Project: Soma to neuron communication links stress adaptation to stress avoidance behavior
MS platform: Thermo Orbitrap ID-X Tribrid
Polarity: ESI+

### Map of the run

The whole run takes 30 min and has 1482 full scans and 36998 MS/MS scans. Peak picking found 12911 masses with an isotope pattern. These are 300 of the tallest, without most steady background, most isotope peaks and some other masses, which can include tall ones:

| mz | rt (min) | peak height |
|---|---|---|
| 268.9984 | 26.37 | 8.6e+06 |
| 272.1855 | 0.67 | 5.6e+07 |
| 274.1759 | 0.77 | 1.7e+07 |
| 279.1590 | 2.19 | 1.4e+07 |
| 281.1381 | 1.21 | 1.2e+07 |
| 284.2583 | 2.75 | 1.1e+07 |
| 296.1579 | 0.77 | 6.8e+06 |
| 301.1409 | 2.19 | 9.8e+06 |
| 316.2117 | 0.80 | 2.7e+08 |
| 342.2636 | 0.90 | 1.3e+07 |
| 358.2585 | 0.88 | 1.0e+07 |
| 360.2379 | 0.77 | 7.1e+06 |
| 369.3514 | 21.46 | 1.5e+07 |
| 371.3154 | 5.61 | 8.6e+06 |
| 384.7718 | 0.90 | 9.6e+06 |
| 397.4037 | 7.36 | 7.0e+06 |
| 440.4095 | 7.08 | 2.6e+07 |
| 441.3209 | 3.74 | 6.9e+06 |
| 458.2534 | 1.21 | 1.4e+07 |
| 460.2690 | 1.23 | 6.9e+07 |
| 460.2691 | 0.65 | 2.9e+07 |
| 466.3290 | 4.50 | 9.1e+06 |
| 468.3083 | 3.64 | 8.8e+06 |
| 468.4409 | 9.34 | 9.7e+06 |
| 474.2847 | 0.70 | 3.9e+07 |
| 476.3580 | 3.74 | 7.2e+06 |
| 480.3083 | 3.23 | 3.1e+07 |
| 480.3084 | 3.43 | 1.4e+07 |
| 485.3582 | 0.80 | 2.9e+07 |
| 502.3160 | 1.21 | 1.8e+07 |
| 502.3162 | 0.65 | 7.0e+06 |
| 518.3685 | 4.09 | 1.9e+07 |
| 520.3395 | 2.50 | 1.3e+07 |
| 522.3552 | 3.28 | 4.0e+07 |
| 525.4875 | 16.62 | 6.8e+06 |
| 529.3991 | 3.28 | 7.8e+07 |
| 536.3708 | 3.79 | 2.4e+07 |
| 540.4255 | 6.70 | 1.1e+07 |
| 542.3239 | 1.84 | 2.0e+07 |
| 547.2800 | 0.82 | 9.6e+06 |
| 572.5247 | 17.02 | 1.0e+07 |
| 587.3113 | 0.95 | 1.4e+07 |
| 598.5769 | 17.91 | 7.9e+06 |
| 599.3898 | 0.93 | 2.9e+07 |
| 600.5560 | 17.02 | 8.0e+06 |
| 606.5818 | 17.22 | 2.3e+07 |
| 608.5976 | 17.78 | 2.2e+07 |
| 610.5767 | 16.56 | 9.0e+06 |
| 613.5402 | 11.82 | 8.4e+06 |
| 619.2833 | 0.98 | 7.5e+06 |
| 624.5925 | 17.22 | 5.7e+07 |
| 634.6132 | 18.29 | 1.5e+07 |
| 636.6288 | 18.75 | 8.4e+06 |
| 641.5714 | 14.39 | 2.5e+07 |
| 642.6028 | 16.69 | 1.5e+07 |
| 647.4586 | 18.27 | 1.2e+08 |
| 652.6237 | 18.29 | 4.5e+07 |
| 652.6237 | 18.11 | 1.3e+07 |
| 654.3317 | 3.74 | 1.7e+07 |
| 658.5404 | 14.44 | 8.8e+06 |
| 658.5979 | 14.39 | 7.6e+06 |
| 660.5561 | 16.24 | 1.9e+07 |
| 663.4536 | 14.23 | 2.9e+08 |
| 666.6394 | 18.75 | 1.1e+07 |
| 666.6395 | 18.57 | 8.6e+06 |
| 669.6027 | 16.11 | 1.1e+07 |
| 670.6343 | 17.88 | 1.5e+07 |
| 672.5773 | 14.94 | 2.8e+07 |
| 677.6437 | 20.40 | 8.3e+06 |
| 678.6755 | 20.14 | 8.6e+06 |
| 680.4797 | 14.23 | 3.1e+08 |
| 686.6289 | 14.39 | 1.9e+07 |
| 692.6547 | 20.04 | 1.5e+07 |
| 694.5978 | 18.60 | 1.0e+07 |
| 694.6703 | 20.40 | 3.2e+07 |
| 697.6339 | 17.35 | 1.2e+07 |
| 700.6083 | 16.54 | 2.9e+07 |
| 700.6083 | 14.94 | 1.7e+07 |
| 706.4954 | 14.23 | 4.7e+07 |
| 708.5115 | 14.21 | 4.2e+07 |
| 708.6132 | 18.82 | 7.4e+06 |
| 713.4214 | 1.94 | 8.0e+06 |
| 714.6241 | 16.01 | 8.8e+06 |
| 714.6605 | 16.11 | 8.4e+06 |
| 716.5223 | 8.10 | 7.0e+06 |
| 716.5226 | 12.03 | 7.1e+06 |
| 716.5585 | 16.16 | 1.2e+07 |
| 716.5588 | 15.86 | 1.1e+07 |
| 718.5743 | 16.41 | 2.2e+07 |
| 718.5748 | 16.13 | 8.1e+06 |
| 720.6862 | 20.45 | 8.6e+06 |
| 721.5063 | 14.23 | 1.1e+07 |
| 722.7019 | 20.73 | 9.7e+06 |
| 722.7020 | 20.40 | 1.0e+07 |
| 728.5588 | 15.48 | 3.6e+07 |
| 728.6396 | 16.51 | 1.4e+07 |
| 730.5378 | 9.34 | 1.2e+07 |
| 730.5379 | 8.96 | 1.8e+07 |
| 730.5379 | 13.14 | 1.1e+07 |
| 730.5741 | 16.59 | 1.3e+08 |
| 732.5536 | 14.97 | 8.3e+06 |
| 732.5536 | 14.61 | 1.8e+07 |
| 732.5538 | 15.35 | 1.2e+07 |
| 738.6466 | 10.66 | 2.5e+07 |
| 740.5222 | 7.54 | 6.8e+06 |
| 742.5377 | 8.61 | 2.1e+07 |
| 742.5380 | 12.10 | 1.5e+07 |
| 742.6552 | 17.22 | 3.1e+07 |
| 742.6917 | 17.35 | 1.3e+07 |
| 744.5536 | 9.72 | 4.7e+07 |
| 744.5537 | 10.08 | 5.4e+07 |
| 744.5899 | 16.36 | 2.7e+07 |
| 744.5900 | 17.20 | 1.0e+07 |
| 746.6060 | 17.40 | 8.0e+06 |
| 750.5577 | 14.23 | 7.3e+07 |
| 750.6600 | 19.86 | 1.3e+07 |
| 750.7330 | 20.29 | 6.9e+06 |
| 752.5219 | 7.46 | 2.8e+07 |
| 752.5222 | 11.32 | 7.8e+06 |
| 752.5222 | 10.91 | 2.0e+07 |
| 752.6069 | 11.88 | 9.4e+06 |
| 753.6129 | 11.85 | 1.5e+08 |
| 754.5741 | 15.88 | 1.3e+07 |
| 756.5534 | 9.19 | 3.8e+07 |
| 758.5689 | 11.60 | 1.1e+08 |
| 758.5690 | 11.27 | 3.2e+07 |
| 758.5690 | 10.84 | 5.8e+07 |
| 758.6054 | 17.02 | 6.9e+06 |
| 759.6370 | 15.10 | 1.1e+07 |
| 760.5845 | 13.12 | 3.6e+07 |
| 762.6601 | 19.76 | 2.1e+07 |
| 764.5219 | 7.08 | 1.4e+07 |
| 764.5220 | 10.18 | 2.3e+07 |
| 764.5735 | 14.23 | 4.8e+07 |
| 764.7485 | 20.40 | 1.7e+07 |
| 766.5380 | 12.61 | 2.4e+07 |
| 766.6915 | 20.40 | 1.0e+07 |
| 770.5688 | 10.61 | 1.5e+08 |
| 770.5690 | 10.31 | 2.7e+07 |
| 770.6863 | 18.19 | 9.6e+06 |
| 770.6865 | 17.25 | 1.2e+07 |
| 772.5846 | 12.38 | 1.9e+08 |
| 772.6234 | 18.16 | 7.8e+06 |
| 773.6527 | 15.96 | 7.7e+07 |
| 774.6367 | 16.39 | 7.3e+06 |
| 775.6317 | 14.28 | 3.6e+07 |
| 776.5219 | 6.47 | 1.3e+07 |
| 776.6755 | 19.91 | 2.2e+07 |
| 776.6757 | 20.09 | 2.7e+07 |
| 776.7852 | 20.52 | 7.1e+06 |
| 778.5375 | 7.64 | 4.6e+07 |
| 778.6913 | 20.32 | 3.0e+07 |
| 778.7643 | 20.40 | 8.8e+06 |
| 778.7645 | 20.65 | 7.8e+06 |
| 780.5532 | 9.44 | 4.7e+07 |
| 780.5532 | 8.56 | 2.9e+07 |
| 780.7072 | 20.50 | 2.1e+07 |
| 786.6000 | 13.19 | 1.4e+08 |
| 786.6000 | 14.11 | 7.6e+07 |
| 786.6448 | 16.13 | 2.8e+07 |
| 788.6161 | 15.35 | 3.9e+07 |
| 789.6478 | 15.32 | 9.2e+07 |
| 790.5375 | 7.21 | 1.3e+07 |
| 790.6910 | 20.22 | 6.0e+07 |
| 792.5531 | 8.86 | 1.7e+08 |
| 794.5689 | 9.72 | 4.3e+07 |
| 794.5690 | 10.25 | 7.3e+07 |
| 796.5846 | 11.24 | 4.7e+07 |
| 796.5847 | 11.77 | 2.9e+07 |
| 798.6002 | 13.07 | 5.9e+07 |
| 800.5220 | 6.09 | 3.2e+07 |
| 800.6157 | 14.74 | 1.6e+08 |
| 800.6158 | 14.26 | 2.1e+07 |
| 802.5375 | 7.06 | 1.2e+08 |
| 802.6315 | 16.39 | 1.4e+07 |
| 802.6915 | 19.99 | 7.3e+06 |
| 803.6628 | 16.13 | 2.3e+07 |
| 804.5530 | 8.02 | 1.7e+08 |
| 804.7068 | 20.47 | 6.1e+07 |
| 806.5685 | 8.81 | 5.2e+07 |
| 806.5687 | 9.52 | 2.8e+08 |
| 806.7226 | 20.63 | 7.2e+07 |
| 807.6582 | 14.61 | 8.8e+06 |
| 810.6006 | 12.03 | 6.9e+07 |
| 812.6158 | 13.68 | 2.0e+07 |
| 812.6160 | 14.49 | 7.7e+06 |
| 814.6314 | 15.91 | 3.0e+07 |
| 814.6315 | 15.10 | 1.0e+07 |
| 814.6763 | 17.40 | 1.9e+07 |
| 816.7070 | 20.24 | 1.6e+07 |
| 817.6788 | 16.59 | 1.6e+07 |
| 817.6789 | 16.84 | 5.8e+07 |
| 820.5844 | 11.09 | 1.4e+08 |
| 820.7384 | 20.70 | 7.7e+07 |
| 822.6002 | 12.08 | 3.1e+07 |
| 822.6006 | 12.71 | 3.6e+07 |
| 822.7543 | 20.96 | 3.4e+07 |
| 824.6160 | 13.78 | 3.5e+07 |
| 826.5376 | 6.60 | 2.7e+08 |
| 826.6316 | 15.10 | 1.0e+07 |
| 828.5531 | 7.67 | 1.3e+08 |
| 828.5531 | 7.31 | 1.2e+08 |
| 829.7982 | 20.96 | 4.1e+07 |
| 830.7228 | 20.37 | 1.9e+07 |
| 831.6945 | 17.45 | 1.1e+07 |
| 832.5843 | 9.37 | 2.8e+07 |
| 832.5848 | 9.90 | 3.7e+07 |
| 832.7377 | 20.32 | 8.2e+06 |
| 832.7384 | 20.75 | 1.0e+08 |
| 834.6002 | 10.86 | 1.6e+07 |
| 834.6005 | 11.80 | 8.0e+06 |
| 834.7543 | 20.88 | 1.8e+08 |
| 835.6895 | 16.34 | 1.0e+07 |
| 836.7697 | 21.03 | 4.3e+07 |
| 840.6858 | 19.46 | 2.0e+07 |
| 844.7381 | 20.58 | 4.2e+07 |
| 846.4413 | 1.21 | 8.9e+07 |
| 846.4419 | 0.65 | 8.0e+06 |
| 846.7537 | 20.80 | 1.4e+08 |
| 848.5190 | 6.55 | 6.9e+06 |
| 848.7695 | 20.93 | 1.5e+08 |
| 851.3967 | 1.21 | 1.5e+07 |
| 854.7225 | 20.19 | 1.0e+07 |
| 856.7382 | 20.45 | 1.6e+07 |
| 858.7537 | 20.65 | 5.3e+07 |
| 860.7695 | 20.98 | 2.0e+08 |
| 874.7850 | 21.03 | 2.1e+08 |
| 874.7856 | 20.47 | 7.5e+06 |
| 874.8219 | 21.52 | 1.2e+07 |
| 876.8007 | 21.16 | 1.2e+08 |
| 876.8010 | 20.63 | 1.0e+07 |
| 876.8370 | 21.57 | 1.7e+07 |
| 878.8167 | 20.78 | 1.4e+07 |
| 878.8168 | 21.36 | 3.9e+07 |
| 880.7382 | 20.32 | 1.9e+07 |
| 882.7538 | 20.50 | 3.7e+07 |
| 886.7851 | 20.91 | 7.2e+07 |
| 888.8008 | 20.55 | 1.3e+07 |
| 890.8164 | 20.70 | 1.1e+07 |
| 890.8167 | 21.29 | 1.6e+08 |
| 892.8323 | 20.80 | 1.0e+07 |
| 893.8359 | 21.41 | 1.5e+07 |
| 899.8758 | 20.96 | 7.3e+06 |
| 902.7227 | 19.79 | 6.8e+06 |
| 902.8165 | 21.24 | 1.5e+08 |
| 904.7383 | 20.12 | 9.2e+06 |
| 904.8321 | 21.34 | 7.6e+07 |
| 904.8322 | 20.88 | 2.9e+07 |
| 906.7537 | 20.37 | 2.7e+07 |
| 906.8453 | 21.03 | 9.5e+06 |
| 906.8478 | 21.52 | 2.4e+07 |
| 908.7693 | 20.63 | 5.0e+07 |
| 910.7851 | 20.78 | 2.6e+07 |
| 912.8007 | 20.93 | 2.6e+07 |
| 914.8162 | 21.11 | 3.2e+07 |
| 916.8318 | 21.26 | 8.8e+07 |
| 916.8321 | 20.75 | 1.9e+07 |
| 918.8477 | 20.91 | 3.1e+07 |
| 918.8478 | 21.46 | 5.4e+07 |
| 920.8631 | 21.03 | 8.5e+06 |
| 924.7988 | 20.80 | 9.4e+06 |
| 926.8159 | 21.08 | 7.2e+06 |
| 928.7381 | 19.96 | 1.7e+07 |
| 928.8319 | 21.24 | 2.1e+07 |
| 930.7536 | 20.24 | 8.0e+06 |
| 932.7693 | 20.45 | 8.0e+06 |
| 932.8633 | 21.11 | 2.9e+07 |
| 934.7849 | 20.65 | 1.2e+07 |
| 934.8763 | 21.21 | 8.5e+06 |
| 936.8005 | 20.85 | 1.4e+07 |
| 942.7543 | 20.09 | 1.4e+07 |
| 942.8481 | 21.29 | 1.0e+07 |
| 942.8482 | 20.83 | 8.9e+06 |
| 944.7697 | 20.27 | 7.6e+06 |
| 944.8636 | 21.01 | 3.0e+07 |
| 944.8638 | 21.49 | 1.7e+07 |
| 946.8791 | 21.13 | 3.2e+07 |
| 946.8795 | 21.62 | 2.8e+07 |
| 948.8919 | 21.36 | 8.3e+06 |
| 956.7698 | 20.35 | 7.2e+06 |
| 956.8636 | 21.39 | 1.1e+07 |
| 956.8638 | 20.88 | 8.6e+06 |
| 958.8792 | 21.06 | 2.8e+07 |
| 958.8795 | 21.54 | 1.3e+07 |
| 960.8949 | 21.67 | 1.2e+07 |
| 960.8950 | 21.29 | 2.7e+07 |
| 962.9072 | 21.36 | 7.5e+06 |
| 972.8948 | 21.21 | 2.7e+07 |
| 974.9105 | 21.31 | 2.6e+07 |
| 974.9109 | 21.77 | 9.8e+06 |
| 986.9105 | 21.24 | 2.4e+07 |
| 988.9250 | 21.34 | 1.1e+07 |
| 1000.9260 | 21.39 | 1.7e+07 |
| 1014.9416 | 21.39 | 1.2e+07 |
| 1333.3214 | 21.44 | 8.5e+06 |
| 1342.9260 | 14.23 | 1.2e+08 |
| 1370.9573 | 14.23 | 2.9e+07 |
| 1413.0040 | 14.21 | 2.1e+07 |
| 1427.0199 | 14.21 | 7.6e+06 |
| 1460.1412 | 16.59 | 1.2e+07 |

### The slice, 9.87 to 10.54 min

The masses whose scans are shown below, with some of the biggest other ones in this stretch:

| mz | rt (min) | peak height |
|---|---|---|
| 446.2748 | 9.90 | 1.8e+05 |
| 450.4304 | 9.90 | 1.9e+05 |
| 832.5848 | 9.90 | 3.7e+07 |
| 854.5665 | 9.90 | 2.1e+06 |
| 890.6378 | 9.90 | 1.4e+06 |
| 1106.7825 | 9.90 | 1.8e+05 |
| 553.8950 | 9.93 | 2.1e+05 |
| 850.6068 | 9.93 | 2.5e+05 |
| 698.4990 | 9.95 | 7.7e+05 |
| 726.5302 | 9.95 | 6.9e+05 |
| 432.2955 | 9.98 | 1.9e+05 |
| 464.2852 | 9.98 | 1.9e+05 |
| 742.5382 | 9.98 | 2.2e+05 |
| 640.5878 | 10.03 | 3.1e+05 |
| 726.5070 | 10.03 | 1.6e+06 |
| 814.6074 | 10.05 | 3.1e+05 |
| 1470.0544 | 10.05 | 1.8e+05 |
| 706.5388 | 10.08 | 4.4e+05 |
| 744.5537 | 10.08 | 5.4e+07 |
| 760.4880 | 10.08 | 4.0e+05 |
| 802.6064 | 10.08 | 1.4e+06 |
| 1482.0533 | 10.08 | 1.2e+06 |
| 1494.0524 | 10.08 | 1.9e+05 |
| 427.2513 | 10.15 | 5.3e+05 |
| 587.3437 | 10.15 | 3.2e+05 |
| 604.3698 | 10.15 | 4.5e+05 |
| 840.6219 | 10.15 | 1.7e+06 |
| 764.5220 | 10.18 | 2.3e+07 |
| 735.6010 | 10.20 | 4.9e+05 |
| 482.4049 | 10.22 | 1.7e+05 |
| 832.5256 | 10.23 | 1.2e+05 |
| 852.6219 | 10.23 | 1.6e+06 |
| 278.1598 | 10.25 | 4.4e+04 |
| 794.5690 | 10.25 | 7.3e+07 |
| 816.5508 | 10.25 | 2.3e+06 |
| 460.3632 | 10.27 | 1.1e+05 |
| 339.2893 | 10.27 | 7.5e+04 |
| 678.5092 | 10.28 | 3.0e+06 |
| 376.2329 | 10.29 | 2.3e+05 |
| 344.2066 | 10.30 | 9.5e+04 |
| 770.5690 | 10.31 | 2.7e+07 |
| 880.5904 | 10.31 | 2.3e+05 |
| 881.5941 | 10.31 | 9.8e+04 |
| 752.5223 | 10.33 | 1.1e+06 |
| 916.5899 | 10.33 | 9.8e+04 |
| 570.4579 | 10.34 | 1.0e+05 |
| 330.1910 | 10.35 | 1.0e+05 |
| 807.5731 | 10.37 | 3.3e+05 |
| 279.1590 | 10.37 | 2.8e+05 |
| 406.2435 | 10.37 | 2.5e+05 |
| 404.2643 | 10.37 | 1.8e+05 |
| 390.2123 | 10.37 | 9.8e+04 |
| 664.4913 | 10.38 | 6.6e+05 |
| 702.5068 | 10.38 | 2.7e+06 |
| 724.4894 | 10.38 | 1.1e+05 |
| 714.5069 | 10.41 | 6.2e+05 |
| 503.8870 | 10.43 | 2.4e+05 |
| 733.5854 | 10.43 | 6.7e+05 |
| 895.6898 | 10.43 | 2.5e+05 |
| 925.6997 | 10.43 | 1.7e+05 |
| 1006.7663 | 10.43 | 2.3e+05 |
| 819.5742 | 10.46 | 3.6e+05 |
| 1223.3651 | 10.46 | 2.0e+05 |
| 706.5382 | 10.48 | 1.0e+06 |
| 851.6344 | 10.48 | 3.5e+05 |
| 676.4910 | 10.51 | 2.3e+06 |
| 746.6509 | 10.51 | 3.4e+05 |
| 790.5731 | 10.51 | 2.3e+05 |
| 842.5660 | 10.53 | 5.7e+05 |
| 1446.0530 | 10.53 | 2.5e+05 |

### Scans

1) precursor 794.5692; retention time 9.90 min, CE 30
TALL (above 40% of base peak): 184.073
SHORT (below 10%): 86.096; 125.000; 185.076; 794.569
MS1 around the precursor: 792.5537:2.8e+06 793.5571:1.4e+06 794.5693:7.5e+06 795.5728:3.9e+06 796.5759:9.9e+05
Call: C45H81NO8P+; most likely C45H80NO8P as [M+H]+. No structure assigned. Confidence 1.00.
Assigned peaks:
- 794.569 C45H81NO8P+ precursor
- 184.073 C5H15NO4P+

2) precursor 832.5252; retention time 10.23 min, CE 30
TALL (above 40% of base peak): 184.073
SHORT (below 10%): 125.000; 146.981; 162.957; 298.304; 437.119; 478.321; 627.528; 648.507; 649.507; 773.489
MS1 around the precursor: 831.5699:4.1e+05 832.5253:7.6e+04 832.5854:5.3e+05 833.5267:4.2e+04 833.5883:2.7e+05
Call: This mass peaks at the same time as that of scan 1, and the two masses fit one molecule, C45H80NO8P, as [M+H]+ there and [M+K]+ here. That would make the ion C45H80KNO8P+.
Assigned peaks:
- 773.489 C43H75KO7P+ (loss of C2H5NO)
- 649.507 C38H75KO3P+ (loss of C7H5NO5)

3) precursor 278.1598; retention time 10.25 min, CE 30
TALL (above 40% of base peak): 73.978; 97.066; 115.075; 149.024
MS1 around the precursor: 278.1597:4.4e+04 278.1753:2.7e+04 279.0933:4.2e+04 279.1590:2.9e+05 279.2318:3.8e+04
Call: Best ion formula, uncertain: C12H24NO6+. The call may need more than this one scan. Confidence 0.74. The spectrum may be mixed.
Assigned peaks:
- 149.024 C8H5O3+
- 115.075 C6H11O2+ (loss of C6H13NO4)
- 97.066 C6H9O+ (loss of C6H15NO5)

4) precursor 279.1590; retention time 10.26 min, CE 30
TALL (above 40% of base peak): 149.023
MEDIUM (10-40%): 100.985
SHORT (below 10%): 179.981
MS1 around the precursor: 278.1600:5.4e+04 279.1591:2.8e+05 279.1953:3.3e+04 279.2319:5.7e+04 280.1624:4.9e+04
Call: The ion is C16H23O4+. Confidence 0.91.
Candidates for C16H22O4 [M+H]+, with the chance of each:
- Dibutyl phthalate, CCCCOC(=O)c1ccccc1C(=O)OCCCC (26%)
- Octyl hydrogen phthalate, CCCCCCCCOC(=O)c1ccccc1C(=O)O (4%)
- Diisobutyl phthalate, CC(C)COC(=O)c1ccccc1C(=O)OCC(C)C (4%)
- MEHP, CCCCC(CC)COC(=O)c1ccccc1C(=O)O (3%)
- not listed (63%)
Assigned peaks:
- 149.023 C8H5O3+ (loss of C8H18O)

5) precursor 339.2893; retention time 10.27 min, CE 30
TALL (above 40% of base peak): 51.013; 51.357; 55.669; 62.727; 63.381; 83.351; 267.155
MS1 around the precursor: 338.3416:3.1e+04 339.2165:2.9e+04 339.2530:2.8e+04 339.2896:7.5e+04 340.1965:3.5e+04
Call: Best ion formula, uncertain: C21H39O3+. May be an in-source fragment. Some main peaks are unassigned, so the spectrum may be mixed. The spectrum may be mixed.

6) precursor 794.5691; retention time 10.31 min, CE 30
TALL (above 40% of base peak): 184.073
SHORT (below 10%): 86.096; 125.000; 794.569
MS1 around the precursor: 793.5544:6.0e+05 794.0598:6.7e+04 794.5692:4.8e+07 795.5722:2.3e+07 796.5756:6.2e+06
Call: C45H81NO8P+; most likely C45H80NO8P as [M+H]+. No structure assigned. Confidence 1.00.
Assigned peaks:
- 794.569 C45H81NO8P+ precursor
- 184.073 C5H15NO4P+

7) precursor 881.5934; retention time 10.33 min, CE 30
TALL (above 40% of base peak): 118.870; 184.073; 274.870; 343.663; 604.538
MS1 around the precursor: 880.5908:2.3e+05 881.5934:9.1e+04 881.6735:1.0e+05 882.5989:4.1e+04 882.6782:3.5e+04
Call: Best ion formula, uncertain: C45H87NO13P+. The selected precursor is its M+1 isotope peak. The spectrum may be mixed.

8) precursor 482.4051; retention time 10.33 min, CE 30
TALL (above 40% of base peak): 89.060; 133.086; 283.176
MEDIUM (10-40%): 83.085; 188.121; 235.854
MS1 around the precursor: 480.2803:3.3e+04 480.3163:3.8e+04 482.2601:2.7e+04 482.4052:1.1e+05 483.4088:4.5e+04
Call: C25H56NO7+; most likely C25H52O7 as [M+NH4]+. No structure assigned. Confidence 0.96.
Assigned peaks:
- 83.085 C6H11+

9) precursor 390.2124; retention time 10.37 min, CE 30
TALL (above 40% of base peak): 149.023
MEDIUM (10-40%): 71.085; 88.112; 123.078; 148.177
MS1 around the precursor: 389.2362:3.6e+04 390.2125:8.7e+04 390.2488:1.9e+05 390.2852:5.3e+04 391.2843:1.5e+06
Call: Fragments with one fitting formula: 149.023 C8H5O3+, 88.112 C5H14N+, 71.085 C5H11+. The spectrum may be mixed.

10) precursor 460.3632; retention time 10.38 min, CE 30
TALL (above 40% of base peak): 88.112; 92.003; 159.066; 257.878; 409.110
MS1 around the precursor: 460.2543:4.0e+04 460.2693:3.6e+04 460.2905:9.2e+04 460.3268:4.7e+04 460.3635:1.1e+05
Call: The ion is C25H50NO6+. A better scan would help confirm this. Some main peaks are unassigned, so the spectrum may be mixed. The spectrum may be mixed.

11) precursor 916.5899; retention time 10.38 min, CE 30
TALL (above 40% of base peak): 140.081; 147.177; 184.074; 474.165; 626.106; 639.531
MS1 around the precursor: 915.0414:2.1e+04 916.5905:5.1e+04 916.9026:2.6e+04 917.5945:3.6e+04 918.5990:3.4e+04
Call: phosphatidylinositol; PI 39:5; C48H83O13P; [M+NH4]+.
Assigned peaks:
- 639.531 C35H76O7P+
- 474.165 C21H31O10P+•

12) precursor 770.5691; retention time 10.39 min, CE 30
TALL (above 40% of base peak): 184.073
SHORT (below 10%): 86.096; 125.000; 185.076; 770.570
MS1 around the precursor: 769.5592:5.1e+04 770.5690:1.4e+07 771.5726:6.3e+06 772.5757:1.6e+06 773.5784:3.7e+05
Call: C43H81NO8P+; most likely C43H80NO8P as [M+H]+. No structure assigned. Confidence 0.98.
Assigned peaks:
- 770.570 C43H81NO8P+ precursor
- 184.073 C5H15NO4P+

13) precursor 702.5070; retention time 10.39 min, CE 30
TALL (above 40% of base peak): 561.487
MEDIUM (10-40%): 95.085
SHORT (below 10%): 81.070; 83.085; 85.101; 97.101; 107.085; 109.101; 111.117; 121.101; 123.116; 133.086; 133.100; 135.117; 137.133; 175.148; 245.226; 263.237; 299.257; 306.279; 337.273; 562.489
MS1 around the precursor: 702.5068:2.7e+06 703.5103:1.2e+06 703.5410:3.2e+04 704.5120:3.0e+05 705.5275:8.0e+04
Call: Lipid: PE 33:2 (C38H72NO8P, [M+H]+).
Assigned peaks:
- 561.487 C36H65O4+ (loss of C2H8NO4P)
- 263.237 C18H31O+
- 123.116 C9H15+
- 109.101 C8H13+
- 95.085 C7H11+
- 81.070 C6H9+

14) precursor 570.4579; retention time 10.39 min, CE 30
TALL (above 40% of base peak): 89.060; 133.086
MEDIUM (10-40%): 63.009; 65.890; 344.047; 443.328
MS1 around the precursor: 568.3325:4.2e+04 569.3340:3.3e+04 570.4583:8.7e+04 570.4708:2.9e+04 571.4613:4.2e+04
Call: C29H64NO9+; most likely C29H60O9 as [M+NH4]+. No structure assigned. A better scan would help confirm this. Confidence 0.86.
Candidates for C29H60O9 [M+NH4]+, with the chance of each:
- CCCCCCCCCCCCCOCCOCCOCCOCCOCCOCCOCCOCCO (29%)
- CC(C)CCCCCCCCCCOCCOCCOCCOCCOCCOCCOCCOCCO (4%)
- CCCCCCCCCCCCOCC(C)OCCOCCOCCOCCOCCOCCOCCO (3%)
- not listed (64%)
Assigned peaks:
- 133.086 C6H13O3+
- 89.060 C4H9O2+

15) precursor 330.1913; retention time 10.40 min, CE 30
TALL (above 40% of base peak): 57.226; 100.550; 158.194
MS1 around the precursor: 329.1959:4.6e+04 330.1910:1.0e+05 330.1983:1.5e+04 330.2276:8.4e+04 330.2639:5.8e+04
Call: Best ion formula, uncertain: C16H28NO6+. A better scan would help confirm this. Some main peaks are unassigned, so the spectrum may be mixed. The spectrum may be mixed.

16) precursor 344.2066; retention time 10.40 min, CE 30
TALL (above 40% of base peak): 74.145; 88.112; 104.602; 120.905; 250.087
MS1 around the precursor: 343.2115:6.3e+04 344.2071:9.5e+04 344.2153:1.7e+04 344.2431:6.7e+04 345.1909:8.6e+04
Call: Best ion formula, uncertain: C17H30NO6+. Another ion of the same compound would help confirm this. Some main peaks are unassigned, so the spectrum may be mixed.

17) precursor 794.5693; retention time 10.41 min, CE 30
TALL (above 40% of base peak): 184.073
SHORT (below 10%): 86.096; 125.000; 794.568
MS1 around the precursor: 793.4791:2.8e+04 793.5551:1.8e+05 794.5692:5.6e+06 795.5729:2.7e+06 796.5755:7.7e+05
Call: C45H81NO8P+; most likely C45H80NO8P as [M+H]+. No structure assigned. Confidence 1.00.
Assigned peaks:
- 794.568 C45H81NO8P+ precursor
- 184.073 C5H15NO4P+

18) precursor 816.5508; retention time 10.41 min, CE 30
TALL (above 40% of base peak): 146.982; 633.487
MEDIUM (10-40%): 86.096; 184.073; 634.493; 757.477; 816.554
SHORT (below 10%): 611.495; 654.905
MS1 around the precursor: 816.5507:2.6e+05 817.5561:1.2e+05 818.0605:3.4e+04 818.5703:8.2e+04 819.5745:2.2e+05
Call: This mass peaks at the same time as that of scan 1, and the two masses fit one molecule, C45H80NO8P, as [M+H]+ there and [M+Na]+ here. That would make the ion C45H80NNaO8P+.
Assigned peaks:
- 816.554 C45H80NNaO8P+ precursor
- 757.477 C42H71NaO8P+ (loss of C3H9N)
- 633.487 C42H65O4+
- 146.982 C2H5NaO4P+
- 86.096 C5H12N+

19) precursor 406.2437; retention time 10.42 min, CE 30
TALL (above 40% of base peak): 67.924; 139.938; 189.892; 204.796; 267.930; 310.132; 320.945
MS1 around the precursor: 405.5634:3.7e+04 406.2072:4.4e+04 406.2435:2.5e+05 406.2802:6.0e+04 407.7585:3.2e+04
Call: Best ion formula, uncertain: C19H36NO8+. A better scan would help confirm this. Some main peaks are unassigned, so the spectrum may be mixed.

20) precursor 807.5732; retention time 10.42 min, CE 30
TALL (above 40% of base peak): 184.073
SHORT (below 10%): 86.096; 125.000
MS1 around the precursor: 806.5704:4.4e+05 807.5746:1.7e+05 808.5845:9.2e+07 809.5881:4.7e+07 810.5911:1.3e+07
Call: Probably PC 38:6, C46H80NO8P, as [M+H]+. The selected precursor is its M+1 isotope peak. Confidence 0.86. The spectrum may be mixed.

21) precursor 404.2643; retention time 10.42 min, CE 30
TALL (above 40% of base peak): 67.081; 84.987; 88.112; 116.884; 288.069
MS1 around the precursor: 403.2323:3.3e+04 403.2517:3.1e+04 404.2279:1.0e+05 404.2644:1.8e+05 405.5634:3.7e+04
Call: Best ion formula, uncertain: C20H38NO7+. Another ion of the same compound would help confirm this. Some main peaks are unassigned, so the spectrum may be mixed.

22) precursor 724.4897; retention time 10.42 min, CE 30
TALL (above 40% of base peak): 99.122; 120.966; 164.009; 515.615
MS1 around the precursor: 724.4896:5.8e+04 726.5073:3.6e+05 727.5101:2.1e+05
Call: Comes out with scan 13, and the two masses fit one molecule, C38H72NO8P, as [M+H]+ there and [M+Na]+ here. The ion is then C38H72NNaO8P+.

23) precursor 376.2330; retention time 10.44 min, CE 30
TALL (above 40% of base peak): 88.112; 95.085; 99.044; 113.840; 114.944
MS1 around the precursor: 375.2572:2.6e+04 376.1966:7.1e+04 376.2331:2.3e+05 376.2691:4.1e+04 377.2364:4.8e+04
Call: Best ion formula, uncertain: C18H34NO7+. Confidence 0.51.
Assigned peaks:
- 99.044 C5H7O2+
- 95.085 C7H11+
- 88.112 C5H14N+

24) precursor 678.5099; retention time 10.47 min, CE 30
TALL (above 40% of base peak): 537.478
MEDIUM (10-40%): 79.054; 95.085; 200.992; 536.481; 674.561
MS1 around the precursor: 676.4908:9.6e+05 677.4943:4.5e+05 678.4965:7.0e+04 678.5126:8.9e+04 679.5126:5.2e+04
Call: Best ion formula, uncertain: C43H68NO5+. A better scan would help confirm this.

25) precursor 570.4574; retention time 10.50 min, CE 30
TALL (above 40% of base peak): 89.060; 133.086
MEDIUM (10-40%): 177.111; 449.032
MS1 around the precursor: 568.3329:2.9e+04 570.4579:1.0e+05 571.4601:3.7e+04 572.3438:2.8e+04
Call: Best ion formula, uncertain: C29H64NO9+. Confidence 0.64.
Assigned peaks:
- 133.086 C6H13O3+
- 89.060 C4H9O2+

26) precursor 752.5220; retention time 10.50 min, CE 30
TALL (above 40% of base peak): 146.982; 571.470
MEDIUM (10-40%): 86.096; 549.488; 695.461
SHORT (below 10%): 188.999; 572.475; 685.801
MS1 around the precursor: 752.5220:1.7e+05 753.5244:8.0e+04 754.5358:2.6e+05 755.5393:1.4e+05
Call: Best ion formula, uncertain: C42H75NO8P+. A better scan would help confirm this.

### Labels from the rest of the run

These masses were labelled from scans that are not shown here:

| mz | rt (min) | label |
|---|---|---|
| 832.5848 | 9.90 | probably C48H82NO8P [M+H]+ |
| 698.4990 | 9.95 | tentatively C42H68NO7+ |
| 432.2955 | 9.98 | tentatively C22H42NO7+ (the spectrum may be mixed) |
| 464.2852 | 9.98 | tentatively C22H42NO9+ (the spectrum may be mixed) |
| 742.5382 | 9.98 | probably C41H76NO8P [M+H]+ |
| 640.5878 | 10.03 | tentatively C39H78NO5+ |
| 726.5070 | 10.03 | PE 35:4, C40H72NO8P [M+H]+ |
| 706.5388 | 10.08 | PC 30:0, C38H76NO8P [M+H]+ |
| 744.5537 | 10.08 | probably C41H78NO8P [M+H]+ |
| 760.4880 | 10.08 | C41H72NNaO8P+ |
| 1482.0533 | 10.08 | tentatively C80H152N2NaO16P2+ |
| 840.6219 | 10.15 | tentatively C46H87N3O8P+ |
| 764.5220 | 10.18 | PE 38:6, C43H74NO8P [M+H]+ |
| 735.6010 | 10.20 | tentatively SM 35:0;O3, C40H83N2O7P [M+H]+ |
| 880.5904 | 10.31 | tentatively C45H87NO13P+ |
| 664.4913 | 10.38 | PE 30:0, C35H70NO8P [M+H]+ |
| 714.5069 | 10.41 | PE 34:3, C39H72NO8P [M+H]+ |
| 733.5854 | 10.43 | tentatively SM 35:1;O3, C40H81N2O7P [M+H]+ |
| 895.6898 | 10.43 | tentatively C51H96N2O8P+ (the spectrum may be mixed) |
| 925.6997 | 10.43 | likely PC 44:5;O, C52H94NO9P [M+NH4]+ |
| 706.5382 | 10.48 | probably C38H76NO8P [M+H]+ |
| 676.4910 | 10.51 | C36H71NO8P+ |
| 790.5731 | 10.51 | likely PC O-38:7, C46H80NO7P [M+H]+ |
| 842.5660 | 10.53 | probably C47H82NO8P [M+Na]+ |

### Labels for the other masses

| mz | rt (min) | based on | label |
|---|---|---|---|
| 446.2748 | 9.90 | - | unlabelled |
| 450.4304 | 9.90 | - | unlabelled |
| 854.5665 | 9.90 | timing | probably [M+Na]+ of the molecule that gives 832.5848 (C48H82NO8P) |
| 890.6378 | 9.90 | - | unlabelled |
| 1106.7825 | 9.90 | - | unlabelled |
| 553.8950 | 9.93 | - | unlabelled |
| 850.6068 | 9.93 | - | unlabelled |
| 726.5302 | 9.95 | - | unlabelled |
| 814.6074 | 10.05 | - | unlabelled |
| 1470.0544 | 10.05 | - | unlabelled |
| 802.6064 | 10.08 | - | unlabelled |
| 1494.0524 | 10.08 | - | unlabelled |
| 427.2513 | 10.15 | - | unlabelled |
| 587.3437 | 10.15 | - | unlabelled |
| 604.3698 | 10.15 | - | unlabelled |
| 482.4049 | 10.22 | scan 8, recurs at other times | probably C25H52O7 [M+NH4]+ (perhaps background, or a peak's tail) |
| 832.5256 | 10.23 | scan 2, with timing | probably [M+K]+ of the molecule that gives 794.5690 (C45H80NO8P) |
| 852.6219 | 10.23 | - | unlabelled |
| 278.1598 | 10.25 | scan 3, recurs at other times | tentatively C12H24NO6+ (the spectrum may be mixed) (perhaps background, or a peak's tail) |
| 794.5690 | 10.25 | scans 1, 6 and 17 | probably C45H80NO8P [M+H]+ |
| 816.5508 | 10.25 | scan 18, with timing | probably [M+Na]+ of the molecule that gives 794.5690 (C45H80NO8P) |
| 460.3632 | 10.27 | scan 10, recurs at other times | probably C25H50NO6+ (the spectrum may be mixed) (perhaps background, or a peak's tail) |
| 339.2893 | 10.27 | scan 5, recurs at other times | tentatively C21H39O3+ (the spectrum may be mixed) (perhaps background, or a peak's tail) |
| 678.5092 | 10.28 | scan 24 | tentatively C43H68NO5+ |
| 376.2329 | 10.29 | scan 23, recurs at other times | tentatively C18H34NO7+ (perhaps background, or a peak's tail) |
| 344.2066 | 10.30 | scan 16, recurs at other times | tentatively C17H30NO6+ (the spectrum may be mixed) (perhaps background, or a peak's tail) |
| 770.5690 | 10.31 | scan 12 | probably C43H80NO8P [M+H]+ |
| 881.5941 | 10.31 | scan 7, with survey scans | probably an isotope peak of 880.5904 |
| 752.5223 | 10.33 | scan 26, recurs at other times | tentatively C42H75NO8P+ (perhaps background, or a peak's tail) |
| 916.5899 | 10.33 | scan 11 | PI 39:5, C48H83O13P [M+NH4]+ |
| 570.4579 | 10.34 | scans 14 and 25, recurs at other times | probably C29H60O9 [M+NH4]+ (perhaps background, or a peak's tail) |
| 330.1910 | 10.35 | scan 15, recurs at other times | tentatively C16H28NO6+ (the spectrum may be mixed) (perhaps background, or a peak's tail) |
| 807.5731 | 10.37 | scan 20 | perhaps an isotope peak of C46H81NO8P+ |
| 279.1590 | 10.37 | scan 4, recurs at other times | C16H23O4+ (perhaps background, or a peak's tail) |
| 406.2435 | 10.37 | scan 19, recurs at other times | tentatively C19H36NO8+ (the spectrum may be mixed) (perhaps background, or a peak's tail) |
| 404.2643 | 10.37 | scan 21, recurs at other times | tentatively C20H38NO7+ (the spectrum may be mixed) (perhaps background, or a peak's tail) |
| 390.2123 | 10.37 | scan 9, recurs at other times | unlabelled (perhaps background, or a peak's tail) |
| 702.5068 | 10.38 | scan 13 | PE 33:2, C38H72NO8P [M+H]+ |
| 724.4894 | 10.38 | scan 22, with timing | probably [M+Na]+ of the molecule that gives 702.5068 (PE 33:2) |
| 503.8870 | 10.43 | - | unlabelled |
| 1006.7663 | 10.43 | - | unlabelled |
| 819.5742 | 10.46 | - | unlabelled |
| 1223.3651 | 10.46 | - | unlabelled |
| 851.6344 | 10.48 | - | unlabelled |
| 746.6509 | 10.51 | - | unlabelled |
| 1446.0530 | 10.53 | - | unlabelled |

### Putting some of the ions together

- At 9.90 min, 2 masses probably come from one molecule, C48H82NO8P: 832.5848 [M+H]+ and 854.5665 [M+Na]+.
- At 10.25 min, 3 masses probably come from one molecule, C45H80NO8P: 794.5690 [M+H]+, 816.5508 [M+Na]+ and 832.5256 [M+K]+.
- At 10.38 min, 2 masses probably come from one molecule, PE 33:2 (C38H72NO8P): 702.5068 [M+H]+ and 724.4894 [M+Na]+.